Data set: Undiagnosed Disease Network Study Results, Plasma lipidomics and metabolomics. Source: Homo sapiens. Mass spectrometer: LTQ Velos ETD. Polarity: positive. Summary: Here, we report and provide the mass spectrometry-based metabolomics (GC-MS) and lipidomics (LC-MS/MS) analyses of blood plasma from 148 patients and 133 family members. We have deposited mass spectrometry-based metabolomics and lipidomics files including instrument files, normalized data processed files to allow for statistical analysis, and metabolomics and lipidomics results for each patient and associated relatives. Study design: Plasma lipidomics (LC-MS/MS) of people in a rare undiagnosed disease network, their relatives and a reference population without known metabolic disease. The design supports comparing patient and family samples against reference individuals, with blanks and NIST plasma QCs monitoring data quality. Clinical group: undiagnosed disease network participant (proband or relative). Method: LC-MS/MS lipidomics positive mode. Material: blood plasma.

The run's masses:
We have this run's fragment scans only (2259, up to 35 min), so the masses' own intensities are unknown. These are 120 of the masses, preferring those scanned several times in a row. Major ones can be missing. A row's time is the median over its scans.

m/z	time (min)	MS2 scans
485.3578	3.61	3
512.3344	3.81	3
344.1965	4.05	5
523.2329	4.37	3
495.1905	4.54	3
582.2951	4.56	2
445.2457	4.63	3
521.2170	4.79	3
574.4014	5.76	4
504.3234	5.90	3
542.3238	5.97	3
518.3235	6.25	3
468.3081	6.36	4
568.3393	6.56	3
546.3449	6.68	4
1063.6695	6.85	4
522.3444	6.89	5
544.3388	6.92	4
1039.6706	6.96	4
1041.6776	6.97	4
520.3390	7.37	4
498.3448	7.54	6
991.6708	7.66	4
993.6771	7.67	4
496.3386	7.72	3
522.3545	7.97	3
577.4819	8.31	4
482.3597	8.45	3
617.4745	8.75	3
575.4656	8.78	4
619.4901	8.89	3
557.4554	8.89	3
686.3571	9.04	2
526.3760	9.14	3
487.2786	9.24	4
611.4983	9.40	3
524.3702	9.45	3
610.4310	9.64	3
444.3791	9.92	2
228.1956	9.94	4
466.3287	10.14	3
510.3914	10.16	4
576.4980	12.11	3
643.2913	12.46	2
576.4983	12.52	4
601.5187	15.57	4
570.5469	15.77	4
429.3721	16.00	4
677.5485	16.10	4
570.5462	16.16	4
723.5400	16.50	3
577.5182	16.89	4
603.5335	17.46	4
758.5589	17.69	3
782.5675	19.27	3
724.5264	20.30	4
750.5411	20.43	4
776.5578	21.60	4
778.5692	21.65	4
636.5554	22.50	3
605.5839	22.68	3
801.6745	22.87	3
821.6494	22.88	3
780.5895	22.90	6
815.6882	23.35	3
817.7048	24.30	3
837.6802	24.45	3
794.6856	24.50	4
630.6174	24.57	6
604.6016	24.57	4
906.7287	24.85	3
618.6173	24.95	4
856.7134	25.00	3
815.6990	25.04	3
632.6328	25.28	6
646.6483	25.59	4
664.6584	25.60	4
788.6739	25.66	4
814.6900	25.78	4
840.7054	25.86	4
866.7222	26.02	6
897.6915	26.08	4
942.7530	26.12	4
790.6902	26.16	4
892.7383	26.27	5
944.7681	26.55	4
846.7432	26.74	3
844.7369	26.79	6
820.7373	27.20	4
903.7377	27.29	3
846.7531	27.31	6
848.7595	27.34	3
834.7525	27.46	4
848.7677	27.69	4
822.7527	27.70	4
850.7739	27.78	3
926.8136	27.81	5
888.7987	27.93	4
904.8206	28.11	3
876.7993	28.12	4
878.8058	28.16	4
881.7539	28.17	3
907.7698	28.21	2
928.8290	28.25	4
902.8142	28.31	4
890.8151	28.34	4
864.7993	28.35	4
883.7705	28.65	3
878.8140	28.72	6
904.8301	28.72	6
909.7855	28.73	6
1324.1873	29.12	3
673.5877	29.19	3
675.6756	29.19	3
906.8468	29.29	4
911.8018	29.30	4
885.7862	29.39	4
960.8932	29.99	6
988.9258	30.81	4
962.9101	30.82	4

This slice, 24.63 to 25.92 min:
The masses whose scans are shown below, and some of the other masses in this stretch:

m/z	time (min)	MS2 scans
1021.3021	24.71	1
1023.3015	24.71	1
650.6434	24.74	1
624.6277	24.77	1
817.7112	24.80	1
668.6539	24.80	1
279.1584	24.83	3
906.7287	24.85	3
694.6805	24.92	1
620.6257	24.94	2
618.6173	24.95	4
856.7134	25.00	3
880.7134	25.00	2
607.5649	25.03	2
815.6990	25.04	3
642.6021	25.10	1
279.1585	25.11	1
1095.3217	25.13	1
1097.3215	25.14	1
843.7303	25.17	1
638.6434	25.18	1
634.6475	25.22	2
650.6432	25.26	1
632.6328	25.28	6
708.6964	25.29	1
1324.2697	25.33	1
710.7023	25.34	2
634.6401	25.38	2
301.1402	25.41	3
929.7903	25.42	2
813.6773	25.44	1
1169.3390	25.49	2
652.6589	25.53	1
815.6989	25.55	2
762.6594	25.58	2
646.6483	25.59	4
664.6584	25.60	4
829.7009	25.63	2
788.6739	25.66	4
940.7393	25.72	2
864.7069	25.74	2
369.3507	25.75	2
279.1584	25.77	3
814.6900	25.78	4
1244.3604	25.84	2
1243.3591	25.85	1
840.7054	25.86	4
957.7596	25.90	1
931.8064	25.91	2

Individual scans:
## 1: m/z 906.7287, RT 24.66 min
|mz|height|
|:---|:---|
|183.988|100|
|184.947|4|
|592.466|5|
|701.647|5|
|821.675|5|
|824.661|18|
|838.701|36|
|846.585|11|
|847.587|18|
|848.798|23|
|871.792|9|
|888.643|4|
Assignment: Tentative composition C54H101NO7P+. This scan alone may not settle the call.

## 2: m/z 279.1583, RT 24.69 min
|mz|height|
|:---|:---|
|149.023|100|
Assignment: Ion C16H23O4+, likely [M+H]+ of C16H22O4; structure open. Estimated probability 0.78.
Candidates for C16H22O4 [M+H]+, with the chance of each: Dibutyl phthalate, CCCCOC(=O)c1ccccc1C(=O)OCCCC, p=27%; Diisobutyl phthalate, CC(C)COC(=O)c1ccccc1C(=O)OCC(C)C, p=7%; Octyl hydrogen phthalate, CCCCCCCCOC(=O)c1ccccc1C(=O)O, p=6%; none of these, p=60%
Annotated peaks: 149.023 C8H5O3+

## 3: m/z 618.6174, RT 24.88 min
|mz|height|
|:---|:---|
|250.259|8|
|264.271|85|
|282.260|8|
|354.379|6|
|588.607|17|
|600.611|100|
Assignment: Tentative composition C41H80NO2+. This scan alone may not settle the call.

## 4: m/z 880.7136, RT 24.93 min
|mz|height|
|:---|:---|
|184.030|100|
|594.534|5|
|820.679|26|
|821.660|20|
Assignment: Tentative composition C52H99NO7P+. This scan alone may not settle the call.

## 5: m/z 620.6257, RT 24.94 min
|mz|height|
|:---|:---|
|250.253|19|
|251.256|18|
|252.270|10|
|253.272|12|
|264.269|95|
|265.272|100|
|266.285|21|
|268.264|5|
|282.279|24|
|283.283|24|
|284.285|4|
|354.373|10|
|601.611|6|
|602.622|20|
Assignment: Tentative composition C41H80NO2+. The selected precursor is its M+2 isotope peak.

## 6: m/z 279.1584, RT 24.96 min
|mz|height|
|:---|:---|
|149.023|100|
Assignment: Ion C16H23O4+, likely [M+H]+ of C16H22O4; structure open. Estimated probability 0.78. Class: Benzene and substituted derivatives.
Candidates for C16H22O4 [M+H]+, with the chance of each: Dibutyl phthalate, CCCCOC(=O)c1ccccc1C(=O)OCCCC, p=27%; Diisobutyl phthalate, CC(C)COC(=O)c1ccccc1C(=O)OCC(C)C, p=8%; Octyl hydrogen phthalate, CCCCCCCCOC(=O)c1ccccc1C(=O)O, p=7%; none of these, p=58%
Annotated peaks: 149.023 C8H5O3+

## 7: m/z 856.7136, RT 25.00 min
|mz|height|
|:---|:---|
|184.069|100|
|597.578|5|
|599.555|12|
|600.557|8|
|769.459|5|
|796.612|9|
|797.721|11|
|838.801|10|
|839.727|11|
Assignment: Tentative composition C50H99NO7P+.

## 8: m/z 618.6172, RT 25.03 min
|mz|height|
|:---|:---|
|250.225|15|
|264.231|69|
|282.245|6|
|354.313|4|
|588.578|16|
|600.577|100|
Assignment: Composition C41H80NO2+; not identified further. This scan alone may not settle the call. Much of the strong signal is not assigned to this ion.

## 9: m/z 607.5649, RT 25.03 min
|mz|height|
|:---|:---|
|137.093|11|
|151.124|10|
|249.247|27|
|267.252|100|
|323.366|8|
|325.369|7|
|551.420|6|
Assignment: Composition C39H75O4+; not identified further. This scan alone may not settle the call.

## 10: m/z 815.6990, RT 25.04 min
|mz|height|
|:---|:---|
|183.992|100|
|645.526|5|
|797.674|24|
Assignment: Likely the lipid SM 42:1;O2 (C47H95N2O6P, [M+H]+). This scan alone may not settle the call. Estimated probability 0.77.
Annotated peaks: 183.992 C7H5O4P+•

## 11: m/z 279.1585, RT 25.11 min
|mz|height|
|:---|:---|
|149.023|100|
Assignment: Ion C16H23O4+, likely [M+H]+ of C16H22O4; structure open. Estimated probability 0.98. Class: Benzene and substituted derivatives.
Annotated peaks: 149.023 C8H5O3+

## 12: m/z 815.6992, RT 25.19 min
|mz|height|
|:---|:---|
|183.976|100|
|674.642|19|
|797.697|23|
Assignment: Tentative composition C47H96N2O6P+. This scan alone may not settle the call.

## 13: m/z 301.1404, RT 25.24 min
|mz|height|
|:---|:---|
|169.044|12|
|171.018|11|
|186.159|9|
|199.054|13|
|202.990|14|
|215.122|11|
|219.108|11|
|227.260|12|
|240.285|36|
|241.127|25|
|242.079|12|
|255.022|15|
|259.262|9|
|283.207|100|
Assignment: Tentative composition C16H22NaO4+. This scan alone may not settle the call.

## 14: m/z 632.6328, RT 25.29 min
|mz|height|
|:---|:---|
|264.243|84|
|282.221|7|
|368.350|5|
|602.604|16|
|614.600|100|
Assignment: Likely inorganic or metal-containing ion. Estimated probability 0.80.

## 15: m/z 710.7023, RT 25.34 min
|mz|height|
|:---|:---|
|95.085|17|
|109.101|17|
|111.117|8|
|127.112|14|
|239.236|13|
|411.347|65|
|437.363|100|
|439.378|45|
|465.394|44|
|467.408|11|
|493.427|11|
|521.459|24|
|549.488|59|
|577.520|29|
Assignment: Tentative composition C45H92NO4+. Much of the strong signal is not assigned to this ion.

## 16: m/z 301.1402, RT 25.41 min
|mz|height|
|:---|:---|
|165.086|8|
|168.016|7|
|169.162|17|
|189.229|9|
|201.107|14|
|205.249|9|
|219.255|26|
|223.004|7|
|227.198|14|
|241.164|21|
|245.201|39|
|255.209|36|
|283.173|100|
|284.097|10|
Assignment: Tentative composition C16H22NaO4+. This scan alone may not settle the call. Much of the strong signal is not assigned to this ion.

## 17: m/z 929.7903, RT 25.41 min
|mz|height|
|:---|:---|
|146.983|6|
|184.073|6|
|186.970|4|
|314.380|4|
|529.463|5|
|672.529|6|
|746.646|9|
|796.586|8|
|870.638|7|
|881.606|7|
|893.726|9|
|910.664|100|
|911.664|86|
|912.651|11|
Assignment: Tentative composition C57H105N2O7+. This ion alone may not settle the call.

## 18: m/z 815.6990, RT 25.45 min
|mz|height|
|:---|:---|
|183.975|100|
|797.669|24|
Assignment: Tentative composition C47H96N2O6P+. This scan alone may not settle the call.

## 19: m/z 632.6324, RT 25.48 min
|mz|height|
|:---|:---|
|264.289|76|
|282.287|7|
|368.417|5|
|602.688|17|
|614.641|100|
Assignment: Tentative composition C42H82NO2+. This scan alone may not settle the call. Much of the strong signal is not assigned to this ion.

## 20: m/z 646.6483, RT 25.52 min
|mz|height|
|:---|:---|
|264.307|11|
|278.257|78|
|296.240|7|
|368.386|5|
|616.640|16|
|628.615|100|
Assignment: Tentatively the lipid Cer 43:1;O2 (C43H85NO3, [M+H-H2O]+). Estimated probability 0.56.
Annotated peaks: 616.640 C42H82NO+ (CH2O lost); 628.615 C43H80O2+•

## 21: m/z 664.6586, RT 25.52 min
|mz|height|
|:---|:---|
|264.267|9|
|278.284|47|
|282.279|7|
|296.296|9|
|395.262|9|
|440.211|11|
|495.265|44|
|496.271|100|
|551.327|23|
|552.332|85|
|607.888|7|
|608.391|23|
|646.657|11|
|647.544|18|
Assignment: Tentative composition C43H86NO3+. Much of the strong signal is not assigned to this ion.

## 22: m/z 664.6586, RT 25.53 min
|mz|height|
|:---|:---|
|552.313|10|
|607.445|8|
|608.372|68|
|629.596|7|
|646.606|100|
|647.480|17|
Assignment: Composition C43H86NO3+; not identified further. This scan alone may not settle the call. Much of the strong signal is not assigned to this ion.

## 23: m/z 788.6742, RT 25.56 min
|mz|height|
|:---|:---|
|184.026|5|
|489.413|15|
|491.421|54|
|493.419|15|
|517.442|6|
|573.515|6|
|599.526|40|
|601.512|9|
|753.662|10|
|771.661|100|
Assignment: Composition C49H90NO6+; not identified further. This scan alone may not settle the call. Much of the strong signal is not assigned to this ion.

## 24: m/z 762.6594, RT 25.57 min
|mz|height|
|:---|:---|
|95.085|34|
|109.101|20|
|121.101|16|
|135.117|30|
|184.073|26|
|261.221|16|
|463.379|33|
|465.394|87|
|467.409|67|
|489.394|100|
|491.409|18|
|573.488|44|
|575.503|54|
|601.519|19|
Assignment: Level 3: TG 44:3 | C47H84O6 | [M+NH4]+.
Annotated peaks: 95.085 C7H11+; 109.101 C8H13+; 121.101 C9H13+; 135.117 C10H15+; 261.221 C18H29O+; 463.379 C29H51O4+; 465.394 C29H53O4+; 467.409 C29H55O4+; 489.394 C31H53O4+; 491.409 C31H55O4+; 573.488 C37H65O4+; 575.503 C37H67O4+; 601.519 C39H69O4+

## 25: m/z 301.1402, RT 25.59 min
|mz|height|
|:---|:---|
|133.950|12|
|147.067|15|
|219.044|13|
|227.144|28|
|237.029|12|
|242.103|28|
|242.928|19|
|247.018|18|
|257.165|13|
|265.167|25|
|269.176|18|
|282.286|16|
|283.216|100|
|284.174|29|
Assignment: Tentative composition C16H22NaO4+. This scan alone may not settle the call. Much of the strong signal is not assigned to this ion.

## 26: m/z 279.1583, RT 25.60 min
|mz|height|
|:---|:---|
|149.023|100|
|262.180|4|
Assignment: Ion C16H23O4+, likely [M+H]+ of C16H22O4; structure open. Estimated probability 0.77. Class: Benzene and substituted derivatives.
Candidates for C16H22O4 [M+H]+, with the chance of each: Dibutyl phthalate, CCCCOC(=O)c1ccccc1C(=O)OCCCC, p=27%; Diisobutyl phthalate, CC(C)COC(=O)c1ccccc1C(=O)OCC(C)C, p=9%; Octyl hydrogen phthalate, CCCCCCCCOC(=O)c1ccccc1C(=O)O, p=7%; none of these, p=57%
Annotated peaks: 149.023 C8H5O3+

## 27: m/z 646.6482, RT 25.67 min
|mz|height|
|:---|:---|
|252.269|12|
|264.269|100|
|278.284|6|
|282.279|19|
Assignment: Composition C43H84NO2+; not identified further. Estimated probability 1.00.
Annotated peaks: 252.269 C17H34N+; 264.269 C18H34N+; 278.284 C19H36N+; 282.279 C18H36NO+

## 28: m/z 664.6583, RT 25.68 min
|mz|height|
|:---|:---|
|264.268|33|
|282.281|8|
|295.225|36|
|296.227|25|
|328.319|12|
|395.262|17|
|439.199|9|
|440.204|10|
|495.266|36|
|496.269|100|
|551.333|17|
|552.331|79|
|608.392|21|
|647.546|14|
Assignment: Level 3: Cer 18:1;O2/25:0 | C43H85NO3 | [M+H]+.
Annotated peaks: 264.268 C18H34N+

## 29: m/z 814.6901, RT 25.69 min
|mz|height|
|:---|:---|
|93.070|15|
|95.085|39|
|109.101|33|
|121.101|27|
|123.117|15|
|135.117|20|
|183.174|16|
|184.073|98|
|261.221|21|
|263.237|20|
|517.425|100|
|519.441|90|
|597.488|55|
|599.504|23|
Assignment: triacylglycerol; TG 48:5; C51H88O6; [M+NH4]+.
Annotated peaks: 93.070 C7H9+; 95.085 C7H11+; 109.101 C8H13+; 121.101 C9H13+; 123.117 C9H15+; 135.117 C10H15+; 183.174 C12H23O+; 261.221 C18H29O+; 263.237 C18H31O+; 517.425 C33H57O4+; 519.441 C33H59O4+; 597.488 C39H65O4+; 599.504 C39H67O4+

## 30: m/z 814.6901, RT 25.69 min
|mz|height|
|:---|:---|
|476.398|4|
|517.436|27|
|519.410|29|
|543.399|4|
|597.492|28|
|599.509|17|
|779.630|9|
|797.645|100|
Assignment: Composition C51H92NO6+; not identified further. Much of the strong signal is not assigned to this ion.

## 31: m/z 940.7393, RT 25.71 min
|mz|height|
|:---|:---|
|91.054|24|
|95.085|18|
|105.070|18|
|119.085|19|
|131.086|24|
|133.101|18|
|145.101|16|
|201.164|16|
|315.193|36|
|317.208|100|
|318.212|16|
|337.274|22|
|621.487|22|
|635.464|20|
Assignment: Composition C61H98NO6+; not identified further. Estimated probability 1.00. Class: Glycerolipids.
Annotated peaks: 91.054 C7H7+; 95.085 C7H11+; 105.070 C8H9+; 119.085 C9H11+; 131.086 C10H11+; 133.101 C10H13+; 145.101 C11H13+; 201.164 C15H21+; 337.274 C21H37O3+; 621.487 C41H65O4+; 635.464 C41H63O5+

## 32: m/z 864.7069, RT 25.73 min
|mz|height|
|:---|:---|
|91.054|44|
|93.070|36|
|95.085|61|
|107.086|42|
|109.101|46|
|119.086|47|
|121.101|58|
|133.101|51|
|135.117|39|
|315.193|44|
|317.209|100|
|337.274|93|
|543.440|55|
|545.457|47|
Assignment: Level 3: TG 52:8 | C55H90O6 | [M+NH4]+.
Annotated peaks: 91.054 C7H7+; 93.070 C7H9+; 95.085 C7H11+; 107.086 C8H11+; 109.101 C8H13+; 119.086 C9H11+; 121.101 C9H13+; 133.101 C10H13+; 135.117 C10H15+; 337.274 C21H37O3+; 543.440 C35H59O4+; 545.457 C35H61O4+

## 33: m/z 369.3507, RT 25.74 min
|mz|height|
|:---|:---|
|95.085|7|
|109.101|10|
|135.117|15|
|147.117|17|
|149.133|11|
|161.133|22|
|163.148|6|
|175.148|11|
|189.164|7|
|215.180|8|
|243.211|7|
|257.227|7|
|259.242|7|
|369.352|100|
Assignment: Composition C27H45+; not identified further. Estimated probability 1.00. Class: Steroids and steroid derivatives.
Annotated peaks: 95.085 C7H11+; 109.101 C8H13+; 135.117 C10H15+; 147.117 C11H15+; 149.133 C11H17+; 161.133 C12H17+; 163.148 C12H19+; 175.148 C13H19+; 189.164 C14H21+; 215.180 C16H23+; 243.211 C18H27+; 257.227 C19H29+; 259.242 C19H31+; 369.352 C27H45+ precursor

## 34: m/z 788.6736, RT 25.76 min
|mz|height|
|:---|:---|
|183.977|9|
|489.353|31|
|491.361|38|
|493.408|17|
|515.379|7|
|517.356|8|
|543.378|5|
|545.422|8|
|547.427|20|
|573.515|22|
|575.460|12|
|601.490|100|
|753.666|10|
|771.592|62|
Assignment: Tentative composition C49H90NO6+. This scan alone may not settle the call. Much of the strong signal is not assigned to this ion.

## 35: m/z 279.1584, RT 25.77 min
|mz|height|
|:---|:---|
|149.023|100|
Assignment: Ion C16H23O4+, likely [M+H]+ of C16H22O4; structure open. Estimated probability 0.78. Class: Benzene and substituted derivatives.
Candidates for C16H22O4 [M+H]+, with the chance of each: Dibutyl phthalate, CCCCOC(=O)c1ccccc1C(=O)OCCCC, p=27%; Diisobutyl phthalate, CC(C)COC(=O)c1ccccc1C(=O)OCC(C)C, p=8%; Octyl hydrogen phthalate, CCCCCCCCOC(=O)c1ccccc1C(=O)O, p=7%; none of these, p=58%
Annotated peaks: 149.023 C8H5O3+

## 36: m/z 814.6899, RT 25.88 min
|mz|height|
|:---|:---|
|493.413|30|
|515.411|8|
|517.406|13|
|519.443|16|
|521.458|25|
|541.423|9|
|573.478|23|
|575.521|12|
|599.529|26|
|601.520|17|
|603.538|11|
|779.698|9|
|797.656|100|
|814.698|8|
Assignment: Composition C51H92NO6+; not identified further.

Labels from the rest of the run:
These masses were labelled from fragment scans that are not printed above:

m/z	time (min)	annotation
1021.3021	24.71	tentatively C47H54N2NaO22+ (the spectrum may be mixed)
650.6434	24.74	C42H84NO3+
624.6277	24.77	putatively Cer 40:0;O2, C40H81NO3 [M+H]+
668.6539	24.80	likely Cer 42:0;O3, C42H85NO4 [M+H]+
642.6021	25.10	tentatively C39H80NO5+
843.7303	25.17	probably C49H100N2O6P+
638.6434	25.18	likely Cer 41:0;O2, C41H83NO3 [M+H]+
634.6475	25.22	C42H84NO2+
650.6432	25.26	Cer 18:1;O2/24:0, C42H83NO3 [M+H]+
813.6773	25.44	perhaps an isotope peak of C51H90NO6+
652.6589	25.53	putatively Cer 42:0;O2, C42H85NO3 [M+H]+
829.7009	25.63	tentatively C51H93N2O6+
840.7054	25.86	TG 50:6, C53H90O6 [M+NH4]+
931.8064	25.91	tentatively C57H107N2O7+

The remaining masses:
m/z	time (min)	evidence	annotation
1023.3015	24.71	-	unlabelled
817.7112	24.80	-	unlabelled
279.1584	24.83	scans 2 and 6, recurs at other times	probably C16H22O4 [M+H]+ (perhaps background, or a peak's tail)
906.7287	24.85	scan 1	tentatively C54H101NO7P+
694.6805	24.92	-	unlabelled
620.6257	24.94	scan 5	perhaps an isotope peak of C41H80NO2+
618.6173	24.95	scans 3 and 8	tentatively C41H80NO2+
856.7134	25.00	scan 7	tentatively C50H99NO7P+
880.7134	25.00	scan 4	tentatively C52H99NO7P+
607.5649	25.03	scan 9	probably C39H75O4+
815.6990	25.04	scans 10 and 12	likely SM 42:1;O2, C47H95N2O6P [M+H]+
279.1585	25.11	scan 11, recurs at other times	probably C16H22O4 [M+H]+ (perhaps background, or a peak's tail)
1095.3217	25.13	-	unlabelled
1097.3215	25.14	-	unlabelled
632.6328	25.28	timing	probably [M+H-H2O]+ of the molecule that gives 650.6432 (Cer 18:1;O2/24:0)
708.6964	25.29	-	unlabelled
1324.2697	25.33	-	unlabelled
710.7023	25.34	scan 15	tentatively C45H92NO4+ (the spectrum may be mixed)
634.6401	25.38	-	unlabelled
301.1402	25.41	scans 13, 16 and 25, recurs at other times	tentatively C16H22NaO4+ (perhaps background, or a peak's tail)
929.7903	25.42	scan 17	tentatively C57H105N2O7+
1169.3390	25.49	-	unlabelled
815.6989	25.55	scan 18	tentatively C47H96N2O6P+
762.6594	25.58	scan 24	TG 44:3, C47H84O6 [M+NH4]+
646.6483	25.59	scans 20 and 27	tentatively Cer 43:1;O2, C43H85NO3 [M+H-H2O]+
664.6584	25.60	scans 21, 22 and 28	Cer 18:1;O2/25:0, C43H85NO3 [M+H]+
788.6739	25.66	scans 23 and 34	probably C49H90NO6+ (the spectrum may be mixed)
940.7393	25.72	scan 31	C61H98NO6+
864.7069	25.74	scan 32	TG 52:8, C55H90O6 [M+NH4]+
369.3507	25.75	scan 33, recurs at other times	C27H45+ (perhaps background, or a peak's tail)
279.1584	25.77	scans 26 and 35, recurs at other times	probably C16H22O4 [M+H]+ (perhaps background, or a peak's tail)
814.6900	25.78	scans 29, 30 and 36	TG 48:5, C51H88O6 [M+NH4]+
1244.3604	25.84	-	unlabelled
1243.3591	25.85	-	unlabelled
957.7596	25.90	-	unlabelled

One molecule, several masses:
- At 25.26 min, 2 masses probably come from one molecule, Cer 18:1;O2/24:0 (C42H83NO3): 650.6432 [M+H]+ and 632.6328 [M+H-H2O]+.